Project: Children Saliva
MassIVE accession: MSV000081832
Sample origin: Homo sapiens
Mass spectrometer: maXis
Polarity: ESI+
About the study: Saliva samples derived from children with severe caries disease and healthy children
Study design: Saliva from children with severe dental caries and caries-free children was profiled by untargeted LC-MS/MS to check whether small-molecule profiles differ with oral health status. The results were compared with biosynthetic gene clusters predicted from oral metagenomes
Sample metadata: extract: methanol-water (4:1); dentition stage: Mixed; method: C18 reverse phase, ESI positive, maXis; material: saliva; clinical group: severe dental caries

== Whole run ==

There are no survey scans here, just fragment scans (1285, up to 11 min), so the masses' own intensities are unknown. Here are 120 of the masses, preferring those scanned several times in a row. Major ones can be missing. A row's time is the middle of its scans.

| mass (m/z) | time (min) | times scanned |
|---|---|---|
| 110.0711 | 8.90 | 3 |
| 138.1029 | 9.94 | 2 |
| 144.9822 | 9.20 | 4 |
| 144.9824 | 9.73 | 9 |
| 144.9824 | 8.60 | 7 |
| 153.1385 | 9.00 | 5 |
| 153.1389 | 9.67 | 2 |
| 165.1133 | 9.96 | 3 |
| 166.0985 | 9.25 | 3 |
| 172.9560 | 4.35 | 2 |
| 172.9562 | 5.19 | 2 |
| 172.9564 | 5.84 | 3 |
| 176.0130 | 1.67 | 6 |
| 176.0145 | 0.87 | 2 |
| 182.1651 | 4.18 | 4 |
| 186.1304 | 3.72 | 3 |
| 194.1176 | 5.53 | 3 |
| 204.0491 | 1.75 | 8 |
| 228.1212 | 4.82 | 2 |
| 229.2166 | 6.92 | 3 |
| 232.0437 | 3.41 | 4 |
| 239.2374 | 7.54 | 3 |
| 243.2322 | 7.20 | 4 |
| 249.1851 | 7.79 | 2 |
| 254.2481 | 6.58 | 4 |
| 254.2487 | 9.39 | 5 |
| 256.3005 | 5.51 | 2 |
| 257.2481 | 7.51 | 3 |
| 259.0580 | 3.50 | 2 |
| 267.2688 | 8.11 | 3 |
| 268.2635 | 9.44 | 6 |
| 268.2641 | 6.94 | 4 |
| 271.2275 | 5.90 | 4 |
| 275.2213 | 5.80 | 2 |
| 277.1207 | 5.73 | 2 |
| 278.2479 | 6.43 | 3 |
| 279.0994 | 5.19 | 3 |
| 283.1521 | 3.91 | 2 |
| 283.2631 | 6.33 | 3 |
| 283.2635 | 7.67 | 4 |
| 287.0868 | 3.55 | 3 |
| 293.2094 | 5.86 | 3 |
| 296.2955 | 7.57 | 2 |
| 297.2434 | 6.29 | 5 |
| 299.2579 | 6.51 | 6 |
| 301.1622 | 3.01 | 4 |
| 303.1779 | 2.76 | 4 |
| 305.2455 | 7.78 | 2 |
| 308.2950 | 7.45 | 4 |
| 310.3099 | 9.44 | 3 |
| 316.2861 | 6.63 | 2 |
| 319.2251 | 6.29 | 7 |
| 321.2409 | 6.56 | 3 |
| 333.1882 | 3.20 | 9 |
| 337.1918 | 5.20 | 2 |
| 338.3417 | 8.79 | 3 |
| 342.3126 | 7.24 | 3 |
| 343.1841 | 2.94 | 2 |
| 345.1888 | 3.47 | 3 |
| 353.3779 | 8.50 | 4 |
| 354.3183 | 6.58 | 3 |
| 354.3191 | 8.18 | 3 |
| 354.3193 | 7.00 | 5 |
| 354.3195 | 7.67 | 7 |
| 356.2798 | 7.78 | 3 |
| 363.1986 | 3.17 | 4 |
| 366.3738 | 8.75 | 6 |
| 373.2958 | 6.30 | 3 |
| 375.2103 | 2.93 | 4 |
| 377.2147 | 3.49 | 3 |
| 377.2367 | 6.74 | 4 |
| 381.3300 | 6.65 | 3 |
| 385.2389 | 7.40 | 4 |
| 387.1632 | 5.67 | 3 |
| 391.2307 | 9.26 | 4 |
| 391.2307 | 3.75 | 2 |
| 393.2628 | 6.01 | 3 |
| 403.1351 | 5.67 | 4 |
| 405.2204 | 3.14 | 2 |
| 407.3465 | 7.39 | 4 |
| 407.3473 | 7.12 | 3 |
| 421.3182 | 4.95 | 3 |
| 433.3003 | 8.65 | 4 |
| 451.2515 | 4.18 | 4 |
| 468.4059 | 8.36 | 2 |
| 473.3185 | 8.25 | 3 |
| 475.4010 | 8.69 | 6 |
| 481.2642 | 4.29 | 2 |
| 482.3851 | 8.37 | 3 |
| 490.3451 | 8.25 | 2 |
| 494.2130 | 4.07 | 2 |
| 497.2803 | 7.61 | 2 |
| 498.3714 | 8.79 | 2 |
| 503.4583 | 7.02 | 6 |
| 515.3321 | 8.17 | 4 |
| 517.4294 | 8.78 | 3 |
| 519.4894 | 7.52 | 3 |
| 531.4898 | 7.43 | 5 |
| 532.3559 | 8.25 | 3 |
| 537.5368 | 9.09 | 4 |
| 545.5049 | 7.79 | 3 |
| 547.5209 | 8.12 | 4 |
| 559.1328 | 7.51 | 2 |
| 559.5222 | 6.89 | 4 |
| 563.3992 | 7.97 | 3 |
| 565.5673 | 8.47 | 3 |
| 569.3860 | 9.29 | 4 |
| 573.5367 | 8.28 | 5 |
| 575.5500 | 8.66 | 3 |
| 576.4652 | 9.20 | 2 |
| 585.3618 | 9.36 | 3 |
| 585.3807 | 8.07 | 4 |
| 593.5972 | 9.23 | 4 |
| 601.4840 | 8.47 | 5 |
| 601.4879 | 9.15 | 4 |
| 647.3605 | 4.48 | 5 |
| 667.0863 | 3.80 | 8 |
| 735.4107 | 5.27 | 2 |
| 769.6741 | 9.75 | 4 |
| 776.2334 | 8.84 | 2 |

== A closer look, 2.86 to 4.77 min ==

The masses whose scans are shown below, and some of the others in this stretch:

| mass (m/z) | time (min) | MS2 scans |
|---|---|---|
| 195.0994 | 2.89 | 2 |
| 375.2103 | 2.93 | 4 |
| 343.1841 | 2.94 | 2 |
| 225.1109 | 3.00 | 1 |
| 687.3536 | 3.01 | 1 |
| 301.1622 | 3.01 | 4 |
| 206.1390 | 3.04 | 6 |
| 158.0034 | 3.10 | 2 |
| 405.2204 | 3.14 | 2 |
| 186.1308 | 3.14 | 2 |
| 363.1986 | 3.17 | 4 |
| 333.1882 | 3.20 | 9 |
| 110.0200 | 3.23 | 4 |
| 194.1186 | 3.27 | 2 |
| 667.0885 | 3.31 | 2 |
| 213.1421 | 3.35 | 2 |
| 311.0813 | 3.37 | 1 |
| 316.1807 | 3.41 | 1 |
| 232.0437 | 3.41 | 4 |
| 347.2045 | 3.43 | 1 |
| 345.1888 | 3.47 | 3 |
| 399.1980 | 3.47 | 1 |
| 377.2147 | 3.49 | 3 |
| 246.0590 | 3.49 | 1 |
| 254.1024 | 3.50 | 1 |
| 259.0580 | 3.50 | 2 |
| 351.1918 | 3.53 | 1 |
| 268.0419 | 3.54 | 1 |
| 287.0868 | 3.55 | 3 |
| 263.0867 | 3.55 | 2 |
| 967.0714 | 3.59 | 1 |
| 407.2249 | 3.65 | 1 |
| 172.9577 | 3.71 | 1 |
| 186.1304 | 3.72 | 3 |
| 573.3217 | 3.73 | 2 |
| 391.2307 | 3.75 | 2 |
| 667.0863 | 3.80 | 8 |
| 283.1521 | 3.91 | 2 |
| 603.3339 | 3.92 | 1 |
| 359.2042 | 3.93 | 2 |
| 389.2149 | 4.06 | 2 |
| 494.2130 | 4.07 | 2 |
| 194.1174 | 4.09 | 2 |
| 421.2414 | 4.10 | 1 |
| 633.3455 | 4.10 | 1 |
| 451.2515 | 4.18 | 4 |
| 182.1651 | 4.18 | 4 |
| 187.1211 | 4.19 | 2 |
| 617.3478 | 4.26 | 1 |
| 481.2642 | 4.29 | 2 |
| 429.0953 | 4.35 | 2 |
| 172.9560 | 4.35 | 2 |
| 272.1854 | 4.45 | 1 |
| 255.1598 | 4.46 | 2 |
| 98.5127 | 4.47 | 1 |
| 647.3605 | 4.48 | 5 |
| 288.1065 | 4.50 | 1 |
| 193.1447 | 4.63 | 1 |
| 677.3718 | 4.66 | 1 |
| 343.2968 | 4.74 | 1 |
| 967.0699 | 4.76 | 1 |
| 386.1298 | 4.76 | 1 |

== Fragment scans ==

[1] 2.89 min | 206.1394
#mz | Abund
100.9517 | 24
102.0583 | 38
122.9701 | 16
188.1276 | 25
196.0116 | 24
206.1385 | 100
C9H20NO4+; most likely C9H19NO4 as [M+H]+. No structure assigned.

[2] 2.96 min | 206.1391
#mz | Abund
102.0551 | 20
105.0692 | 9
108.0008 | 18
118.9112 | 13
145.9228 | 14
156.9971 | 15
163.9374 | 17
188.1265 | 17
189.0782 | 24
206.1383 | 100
Tentative composition C9H20NO4+.

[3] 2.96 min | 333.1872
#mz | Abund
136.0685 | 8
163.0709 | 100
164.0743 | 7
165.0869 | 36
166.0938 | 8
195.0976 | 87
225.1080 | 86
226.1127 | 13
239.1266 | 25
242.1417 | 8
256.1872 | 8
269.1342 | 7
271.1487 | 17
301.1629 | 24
C12H25N6O5+; most likely C12H24N6O5 as [M+H]+. No structure assigned. Confidence 0.94.
Peaks: 301.1629: C11H21N6O4+ (loss of CH4O); 269.1342: C10H17N6O3+; 195.0976: C6H15N2O5+; 165.0869: C5H13N2O4+; 163.0709: C5H11N2O4+
Structure candidates for C12H24N6O5 [M+H]+, most likely first: 0.47 COCN(COC)c1nc(NCO)nc(N(COC)COC)n1; 0.30 COCNc1nc(N(CO)COC)nc(N(COC)COC)n1; 0.23 not listed

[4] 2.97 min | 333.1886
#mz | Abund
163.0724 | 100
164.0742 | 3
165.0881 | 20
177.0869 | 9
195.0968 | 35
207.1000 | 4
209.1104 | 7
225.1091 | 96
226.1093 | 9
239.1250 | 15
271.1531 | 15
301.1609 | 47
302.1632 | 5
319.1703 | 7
C12H25N6O5+; most likely C12H24N6O5 as [M+H]+. No structure assigned. Confidence 0.96.
Peaks: 319.1703: C11H23N6O5+ (loss of CH2); 301.1609: C11H21N6O4+ (loss of CH4O); 239.1250: C9H15N6O2+; 225.1091: C10H15N3O3+•; 195.0968: C6H15N2O5+; 165.0881: C6H9N6+; 163.0724: C6H7N6+
Structure candidates for C12H24N6O5 [M+H]+, most likely first: 0.47 COCN(COC)c1nc(NCO)nc(N(COC)COC)n1; 0.30 COCNc1nc(N(CO)COC)nc(N(COC)COC)n1; 0.23 not listed

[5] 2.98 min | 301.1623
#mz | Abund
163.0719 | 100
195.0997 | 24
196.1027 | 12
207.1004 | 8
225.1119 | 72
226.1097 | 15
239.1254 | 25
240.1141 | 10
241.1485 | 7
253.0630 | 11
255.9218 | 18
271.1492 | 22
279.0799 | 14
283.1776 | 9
C11H21N6O4+; most likely C11H20N6O4 as [M+H]+. No structure assigned. Confidence 0.85.
Peaks: 239.1254: C9H15N6O2+ (loss of C2H6O2); 225.1119: C10H15N3O3+•; 195.0997: C7H11N6O+

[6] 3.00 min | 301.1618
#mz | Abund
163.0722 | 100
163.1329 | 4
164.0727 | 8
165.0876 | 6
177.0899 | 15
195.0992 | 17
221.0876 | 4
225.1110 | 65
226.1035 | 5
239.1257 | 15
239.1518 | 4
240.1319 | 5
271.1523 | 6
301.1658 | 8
C11H21N6O4+; most likely C11H20N6O4 as [M+H]+. No structure assigned. Confidence 0.92.
Peaks: 271.1523: C10H19N6O3+ (loss of CH2O); 239.1257: C9H15N6O2+ (loss of C2H6O2); 225.1110: C10H15N3O3+•; 195.0992: C7H11N6O+; 177.0899: C9H11N3O+•
Structure candidates, most likely first: 0.18 COCNc1nc(N(CO)COC)nc(N(CO)COC)n1 as [M+H-H2O]+; 0.07 COCNc1nc(NC(C)=O)nc(N(COC)COC)n1 as [M+H]+; 0.06 COCN(CO)c1nc(NCO)nc(N(COC)COC)n1 as [M+H-H2O]+; 0.04 COCNc1nc(N(C)COC)nc(N(C=O)COC)n1 as [M+H]+; 0.65 not listed

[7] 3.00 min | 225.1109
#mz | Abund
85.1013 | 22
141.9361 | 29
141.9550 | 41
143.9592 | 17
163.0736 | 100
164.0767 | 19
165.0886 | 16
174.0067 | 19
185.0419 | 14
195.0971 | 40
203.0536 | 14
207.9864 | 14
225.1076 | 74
Losses from the precursor: C2H4O2 to 165.0886. Low-mass fragments fit 85.1013 C6H13+.

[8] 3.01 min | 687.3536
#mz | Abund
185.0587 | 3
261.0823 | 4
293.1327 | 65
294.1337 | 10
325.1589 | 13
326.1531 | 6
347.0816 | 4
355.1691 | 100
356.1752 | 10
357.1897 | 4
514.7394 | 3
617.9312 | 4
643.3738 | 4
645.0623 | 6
C24H48N12NaO10+; most likely C12H24N6O5 as [2M+Na]+. No structure assigned. Another ion of the same compound would help confirm this. Confidence 0.91.

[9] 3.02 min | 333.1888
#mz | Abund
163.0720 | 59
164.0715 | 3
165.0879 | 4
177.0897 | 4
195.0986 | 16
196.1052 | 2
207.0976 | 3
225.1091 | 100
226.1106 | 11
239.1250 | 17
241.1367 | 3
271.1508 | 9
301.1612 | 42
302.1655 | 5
C12H25N6O5+; most likely C12H24N6O5 as [M+H]+. No structure assigned. Confidence 0.96.
Peaks: 301.1612: C11H21N6O4+ (loss of CH4O); 271.1508: C10H19N6O3+ (loss of C2H6O2); 239.1250: C9H15N6O2+; 225.1091: C10H15N3O3+•; 195.0986: C6H15N2O5+
Structure candidates for C12H24N6O5 [M+H]+, most likely first: 0.47 COCN(COC)c1nc(NCO)nc(N(COC)COC)n1; 0.30 COCNc1nc(N(CO)COC)nc(N(COC)COC)n1; 0.23 not listed

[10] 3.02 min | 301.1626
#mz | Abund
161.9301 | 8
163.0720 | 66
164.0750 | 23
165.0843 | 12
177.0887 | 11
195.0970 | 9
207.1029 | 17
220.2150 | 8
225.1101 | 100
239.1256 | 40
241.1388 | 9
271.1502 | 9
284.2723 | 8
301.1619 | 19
C11H21N6O4+; most likely C11H20N6O4 as [M+H]+. No structure assigned. A better scan would help confirm this. Confidence 0.75.
Peaks: 301.1619: precursor; 271.1502: C10H19N6O3+ (loss of CH2O); 239.1256: C9H15N6O2+ (loss of C2H6O2); 225.1101: C8H13N6O2+ (loss of C3H8O2); 177.0887: C9H11N3O+•
Structure candidates for C11H20N6O4 [M+H]+, most likely first: 0.07 COCNc1nc(NC(C)=O)nc(N(COC)COC)n1; 0.05 COCNc1nc(N(C)COC)nc(N(C=O)COC)n1; 0.88 not listed

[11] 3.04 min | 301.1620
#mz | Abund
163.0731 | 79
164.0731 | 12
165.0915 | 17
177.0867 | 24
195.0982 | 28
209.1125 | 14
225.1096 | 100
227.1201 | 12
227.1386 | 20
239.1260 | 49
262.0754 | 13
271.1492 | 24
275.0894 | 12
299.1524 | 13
C11H21N6O4+; most likely C11H20N6O4 as [M+H]+. No structure assigned. Confidence 0.80.
Peaks: 271.1492: C10H19N6O3+ (loss of CH2O); 239.1260: C9H15N6O2+ (loss of C2H6O2); 225.1096: C8H13N6O2+ (loss of C3H8O2); 195.0982: C7H11N6O+; 177.0867: C6H13N2O4+; 163.0731: C6H7N6+
Structure candidates for C11H20N6O4 [M+H]+, most likely first: 0.10 COCNc1nc(NC(C)=O)nc(N(COC)COC)n1; 0.07 COCNc1nc(N(C)COC)nc(N(C=O)COC)n1; 0.83 not listed

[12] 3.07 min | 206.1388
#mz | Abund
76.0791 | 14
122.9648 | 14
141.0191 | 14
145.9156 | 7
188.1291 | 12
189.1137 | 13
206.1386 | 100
The ion is C9H20NO4+.

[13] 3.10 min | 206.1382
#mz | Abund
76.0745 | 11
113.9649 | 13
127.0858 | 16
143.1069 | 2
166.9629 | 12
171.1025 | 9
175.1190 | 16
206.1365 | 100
Low-mass fragments fit 143.1069 C8H15O2+, 76.0745 C3H10NO+.

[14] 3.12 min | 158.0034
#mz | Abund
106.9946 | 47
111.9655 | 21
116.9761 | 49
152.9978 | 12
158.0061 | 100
Likely inorganic or metal-containing ion. A better scan would help confirm this. Confidence 0.63.

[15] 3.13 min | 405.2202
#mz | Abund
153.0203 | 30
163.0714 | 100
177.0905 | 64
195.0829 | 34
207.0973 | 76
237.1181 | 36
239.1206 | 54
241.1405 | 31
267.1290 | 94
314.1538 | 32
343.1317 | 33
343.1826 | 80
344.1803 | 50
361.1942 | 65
Unknown.

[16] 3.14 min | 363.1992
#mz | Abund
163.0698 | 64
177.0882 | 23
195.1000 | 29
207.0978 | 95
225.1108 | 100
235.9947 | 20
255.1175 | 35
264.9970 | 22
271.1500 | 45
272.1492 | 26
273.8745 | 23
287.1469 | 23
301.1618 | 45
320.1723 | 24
C13H27N6O6+; most likely C13H26N6O6 as [M+H]+. No structure assigned. Confidence 0.74.
Peaks: 301.1618: C11H21N6O4+ (loss of C2H6O2); 287.1469: C10H19N6O4+ (loss of C3H8O2); 272.1492: C11H20N4O4+•; 271.1500: C10H19N6O3+ (loss of C3H8O3); 207.0978: C7H15N2O5+; 177.0882: C7H9N6+
Structure candidates for C13H26N6O6 [M+H]+, most likely first: 0.51 COCN(CO)c1nc(N(CO)COC)nc(N(COC)COC)n1; 0.08 COCN(COC)c1nc(N(CO)CO)nc(N(COC)COC)n1; 0.41 not listed

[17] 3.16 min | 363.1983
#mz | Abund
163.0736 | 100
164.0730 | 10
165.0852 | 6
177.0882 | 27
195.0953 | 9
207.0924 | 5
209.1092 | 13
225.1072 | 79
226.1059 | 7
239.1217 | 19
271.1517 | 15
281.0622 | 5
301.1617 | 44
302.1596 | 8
C13H27N6O6+; most likely C13H26N6O6 as [M+H]+. No structure assigned. Confidence 0.78.
Peaks: 301.1617: C11H21N6O4+ (loss of C2H6O2); 271.1517: C10H19N6O3+ (loss of C3H8O3); 225.1072: C7H17N2O6+; 177.0882: C7H9N6+
Structure candidates for C13H26N6O6 [M+H]+, most likely first: 0.51 COCN(CO)c1nc(N(CO)COC)nc(N(COC)COC)n1; 0.08 COCN(COC)c1nc(N(CO)CO)nc(N(COC)COC)n1; 0.41 not listed

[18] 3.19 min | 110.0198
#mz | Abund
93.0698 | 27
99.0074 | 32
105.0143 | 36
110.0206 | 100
Likely inorganic or metal-containing ion. A better scan would help confirm this. Confidence 0.68.

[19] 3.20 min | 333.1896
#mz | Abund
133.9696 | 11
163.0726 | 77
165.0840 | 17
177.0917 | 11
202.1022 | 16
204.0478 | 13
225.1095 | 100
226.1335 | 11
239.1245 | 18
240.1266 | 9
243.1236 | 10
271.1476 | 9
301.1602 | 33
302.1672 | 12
C12H25N6O5+; most likely C12H24N6O5 as [M+H]+. No structure assigned. Confidence 0.84.
Peaks: 301.1602: C11H21N6O4+ (loss of CH4O); 239.1245: C9H15N6O2+; 225.1095: C10H15N3O3+•; 204.0478: C5H8N4O5+•; 163.0726: C6H7N6+
Structure candidates for C12H24N6O5 [M+H]+, most likely first: 0.28 COCN(COC)c1nc(NCO)nc(N(COC)COC)n1; 0.24 COCNc1nc(N(CO)COC)nc(N(COC)COC)n1; 0.10 COCN(C)c1nc(N(CO)COC)nc(N(CO)COC)n1; 0.38 not listed

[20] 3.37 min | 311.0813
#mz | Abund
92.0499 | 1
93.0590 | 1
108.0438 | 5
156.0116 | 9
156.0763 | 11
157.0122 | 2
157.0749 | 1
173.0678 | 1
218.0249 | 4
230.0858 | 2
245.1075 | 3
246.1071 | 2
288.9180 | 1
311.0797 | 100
C12H14N4O4S, [M+H]+: Sulfadimethoxine or an isomer (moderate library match). COc1cc(NS(=O)(=O)c2ccc(N)cc2)nc(OC)n1. (Benzenoids / Benzene and substituted derivatives).
Peaks: 311.0797: precursor; 218.0249: C9H6N4OS+•; 156.0763: C6H10N3O2+; 156.0116: C6H6NO2S+; 108.0438: C6H6NO+; 92.0499: C6H6N+

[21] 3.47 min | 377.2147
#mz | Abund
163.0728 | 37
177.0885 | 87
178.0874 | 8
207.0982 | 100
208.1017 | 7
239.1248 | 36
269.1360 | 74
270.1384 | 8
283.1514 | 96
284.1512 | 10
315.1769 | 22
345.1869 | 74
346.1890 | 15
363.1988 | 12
C14H28N6O6, [M+H]+: COCN(CO)c1nc(N(COC)COC)nc(N(COC)COC)n1 or an isomer (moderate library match).
Peaks: 283.1514: C11H19N6O3+; 269.1360: C12H19N3O4+•; 239.1248: C8H19N2O6+; 177.0885: C7H9N6+; 163.0728: C6H7N6+

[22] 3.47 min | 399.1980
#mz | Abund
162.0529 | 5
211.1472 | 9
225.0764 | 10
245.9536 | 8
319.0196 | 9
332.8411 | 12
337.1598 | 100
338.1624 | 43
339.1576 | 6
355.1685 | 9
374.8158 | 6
Appears at about the same time as scan 21, and together they fit one molecule, C14H28N6O6, as [M+H]+ there and [M+Na]+ here. Likely COCN(CO)c1nc(N(COC)COC)nc(N(COC)COC)n1 (C14H28N6O6, [M+Na]+). Confidence 0.73. Class: Organonitrogen compounds. Another ion of the same compound would help confirm this.
Peaks: 355.1685: C12H24N6NaO5+ (loss of C2H4O); 162.0529: C7H9NNaO2+

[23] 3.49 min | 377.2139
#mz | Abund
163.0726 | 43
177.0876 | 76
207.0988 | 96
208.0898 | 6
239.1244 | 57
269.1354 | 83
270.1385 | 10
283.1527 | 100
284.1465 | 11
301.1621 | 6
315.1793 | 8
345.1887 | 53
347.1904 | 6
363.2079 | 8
Appears at about the same time as scan 22, and together they fit one molecule, C14H28N6O6, as [M+Na]+ there and [M+H]+ here. Level 3: C14H28N6O6 | [M+H]+ | N(COC)(COC)c1nc(N(CO)COC)nc(N(COC)COC)n1 or isomer.
Peaks: 301.1621: C11H21N6O4+ (loss of C3H8O2); 269.1354: C12H19N3O4+•; 239.1244: C8H19N2O6+; 163.0726: C6H7N6+

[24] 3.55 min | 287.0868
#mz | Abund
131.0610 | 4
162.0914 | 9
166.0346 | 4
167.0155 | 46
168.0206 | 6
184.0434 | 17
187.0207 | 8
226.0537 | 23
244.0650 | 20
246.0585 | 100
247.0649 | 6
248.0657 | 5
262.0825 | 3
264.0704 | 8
The ion is C12H16FN2O3S+. Another ion of the same compound would help confirm this. Confidence 0.94.
Peaks: 246.0585: C10H13FNO3S+ (loss of C2H3N); 226.0537: C10H12NO3S+ (loss of C2H4FN); 187.0207: C11H7OS+; 167.0155: C8H7O2S+

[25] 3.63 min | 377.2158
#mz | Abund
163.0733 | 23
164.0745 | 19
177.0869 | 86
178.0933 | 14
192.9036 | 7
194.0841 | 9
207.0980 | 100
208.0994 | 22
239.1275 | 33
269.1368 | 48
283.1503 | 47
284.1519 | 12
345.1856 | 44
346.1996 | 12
Appears at about the same time as scan 22, and together they fit one molecule, C14H28N6O6, as [M+Na]+ there and [M+H]+ here. C14H28N6O6, [M+H]+: COCN(CO)c1nc(N(COC)COC)nc(N(COC)COC)n1 or an isomer (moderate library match).
Peaks: 283.1503: C11H19N6O3+; 269.1368: C12H19N3O4+•; 163.0733: C6H7N6+

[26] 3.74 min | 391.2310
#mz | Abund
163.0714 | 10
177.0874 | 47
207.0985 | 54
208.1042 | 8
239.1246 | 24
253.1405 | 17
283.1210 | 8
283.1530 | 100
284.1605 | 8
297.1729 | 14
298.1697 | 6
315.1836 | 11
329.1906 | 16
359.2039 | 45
Level 3: C15H30N6O6 | [M+H]+ | Hexa(methoxymethyl)melamine or isomer | COCN(COC)c1nc(N(COC)COC)nc(N(COC)COC)n1.
Peaks: 359.2039: C14H27N6O5+ (loss of CH4O); 329.1906: C13H25N6O4+ (loss of C2H6O2); 283.1530: C13H21N3O4+•; 253.1405: C9H21N2O6+

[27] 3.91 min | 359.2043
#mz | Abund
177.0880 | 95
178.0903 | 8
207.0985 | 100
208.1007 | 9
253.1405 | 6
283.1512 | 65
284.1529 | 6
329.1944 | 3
The ion is C14H27N6O5+. Confidence 0.97. Class: Organonitrogen compounds.
Peaks: 283.1512: C11H19N6O3+ (loss of C3H8O2); 253.1405: C10H17N6O2+; 207.0985: C7H15N2O5+

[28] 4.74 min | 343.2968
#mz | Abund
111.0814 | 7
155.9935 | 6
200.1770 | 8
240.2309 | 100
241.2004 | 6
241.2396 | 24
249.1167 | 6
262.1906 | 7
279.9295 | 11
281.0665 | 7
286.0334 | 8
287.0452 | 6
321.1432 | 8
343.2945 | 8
The ion is C19H39N2O3+. Confidence 0.93. Class: Carboxylic acids and derivatives.
Peaks: 343.2945: precursor; 240.2309: C15H30NO+; 111.0814: C7H11O+

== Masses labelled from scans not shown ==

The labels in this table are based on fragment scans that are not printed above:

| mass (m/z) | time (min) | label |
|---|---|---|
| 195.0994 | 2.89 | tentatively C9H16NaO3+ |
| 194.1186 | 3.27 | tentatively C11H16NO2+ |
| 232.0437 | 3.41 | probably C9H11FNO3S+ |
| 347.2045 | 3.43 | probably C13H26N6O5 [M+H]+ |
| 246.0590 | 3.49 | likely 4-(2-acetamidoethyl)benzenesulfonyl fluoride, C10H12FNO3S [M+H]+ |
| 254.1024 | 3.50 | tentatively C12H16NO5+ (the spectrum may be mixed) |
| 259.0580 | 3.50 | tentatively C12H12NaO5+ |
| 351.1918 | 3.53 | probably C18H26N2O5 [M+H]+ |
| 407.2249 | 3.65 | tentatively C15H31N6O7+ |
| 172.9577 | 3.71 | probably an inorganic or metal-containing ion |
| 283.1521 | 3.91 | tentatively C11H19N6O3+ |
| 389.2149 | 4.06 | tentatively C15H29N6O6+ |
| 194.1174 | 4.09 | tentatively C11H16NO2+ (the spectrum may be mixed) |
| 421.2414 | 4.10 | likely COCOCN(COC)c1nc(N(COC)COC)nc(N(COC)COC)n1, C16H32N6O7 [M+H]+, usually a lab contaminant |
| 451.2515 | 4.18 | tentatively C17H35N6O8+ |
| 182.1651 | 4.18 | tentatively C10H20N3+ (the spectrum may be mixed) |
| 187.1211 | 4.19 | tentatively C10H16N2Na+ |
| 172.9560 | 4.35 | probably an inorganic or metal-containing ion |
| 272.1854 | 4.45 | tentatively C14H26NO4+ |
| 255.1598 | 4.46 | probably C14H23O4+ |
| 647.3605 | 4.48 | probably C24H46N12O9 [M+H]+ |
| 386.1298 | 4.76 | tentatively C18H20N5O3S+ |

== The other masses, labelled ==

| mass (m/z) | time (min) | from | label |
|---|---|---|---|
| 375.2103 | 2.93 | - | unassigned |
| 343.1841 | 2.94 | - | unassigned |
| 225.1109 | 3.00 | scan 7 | unassigned |
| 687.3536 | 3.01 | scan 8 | probably C12H24N6O5 [2M+Na]+ |
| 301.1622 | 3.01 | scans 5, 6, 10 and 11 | probably C11H20N6O4 [M+H]+ |
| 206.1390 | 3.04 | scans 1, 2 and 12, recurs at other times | probably C9H19NO4 [M+H]+ (perhaps background, or a peak's tail) |
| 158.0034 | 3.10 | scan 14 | probably an inorganic or metal-containing ion |
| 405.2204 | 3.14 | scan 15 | unassigned |
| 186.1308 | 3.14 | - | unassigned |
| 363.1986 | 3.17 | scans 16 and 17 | probably C13H26N6O6 [M+H]+ |
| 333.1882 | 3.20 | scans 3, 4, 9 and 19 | probably C12H24N6O5 [M+H]+ |
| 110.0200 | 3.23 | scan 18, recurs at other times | probably an inorganic or metal-containing ion (perhaps background, or a peak's tail) |
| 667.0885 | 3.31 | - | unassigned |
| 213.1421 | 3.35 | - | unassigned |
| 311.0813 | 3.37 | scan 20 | tentatively Sulfadimethoxine or an isomer, C12H14N4O4S [M+H]+, often an added standard |
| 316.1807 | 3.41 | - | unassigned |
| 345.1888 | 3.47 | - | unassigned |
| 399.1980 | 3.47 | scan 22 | likely COCN(CO)c1nc(N(COC)COC)nc(N(COC)COC)n1, C14H28N6O6 [M+Na]+, usually a lab contaminant |
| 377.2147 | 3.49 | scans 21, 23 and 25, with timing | probably [M+H]+ of the molecule that gives 399.1980 (likely COCN(CO)c1nc(N(COC)COC)nc(N(COC)COC)n1), usually a lab contaminant |
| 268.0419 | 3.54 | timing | probably [M+Na]+ of the molecule that gives 246.0590 (likely 4-(2-acetamidoethyl)benzenesulfonyl fluoride) |
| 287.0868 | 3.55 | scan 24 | probably C12H16FN2O3S+ |
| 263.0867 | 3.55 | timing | probably [M+NH4]+ of the molecule that gives 246.0590 (likely 4-(2-acetamidoethyl)benzenesulfonyl fluoride) |
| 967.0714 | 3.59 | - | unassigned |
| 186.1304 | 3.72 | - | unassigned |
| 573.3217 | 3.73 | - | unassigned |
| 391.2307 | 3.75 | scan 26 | tentatively Hexa(methoxymethyl)melamine or an isomer, C15H30N6O6 [M+H]+, usually a lab contaminant |
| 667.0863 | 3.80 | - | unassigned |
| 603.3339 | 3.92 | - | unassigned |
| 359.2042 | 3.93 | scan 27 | C14H27N6O5+ |
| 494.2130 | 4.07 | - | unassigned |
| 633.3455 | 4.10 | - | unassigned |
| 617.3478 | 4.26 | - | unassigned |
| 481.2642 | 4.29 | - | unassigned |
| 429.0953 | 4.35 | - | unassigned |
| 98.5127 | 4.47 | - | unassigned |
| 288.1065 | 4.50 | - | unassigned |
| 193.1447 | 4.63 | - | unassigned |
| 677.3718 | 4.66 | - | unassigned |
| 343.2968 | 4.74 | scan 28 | C19H39N2O3+ |
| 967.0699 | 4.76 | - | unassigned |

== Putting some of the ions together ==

- At 3.47 min, 2 masses probably come from one molecule, likely COCN(CO)c1nc(N(COC)COC)nc(N(COC)COC)n1 (C14H28N6O6), usually a lab contaminant: 399.1980 [M+Na]+ and 377.2147 [M+H]+.
- At 3.49 min, 3 masses probably come from one molecule, likely 4-(2-acetamidoethyl)benzenesulfonyl fluoride (C10H12FNO3S): 246.0590 [M+H]+, 268.0419 [M+Na]+ and 263.0867 [M+NH4]+.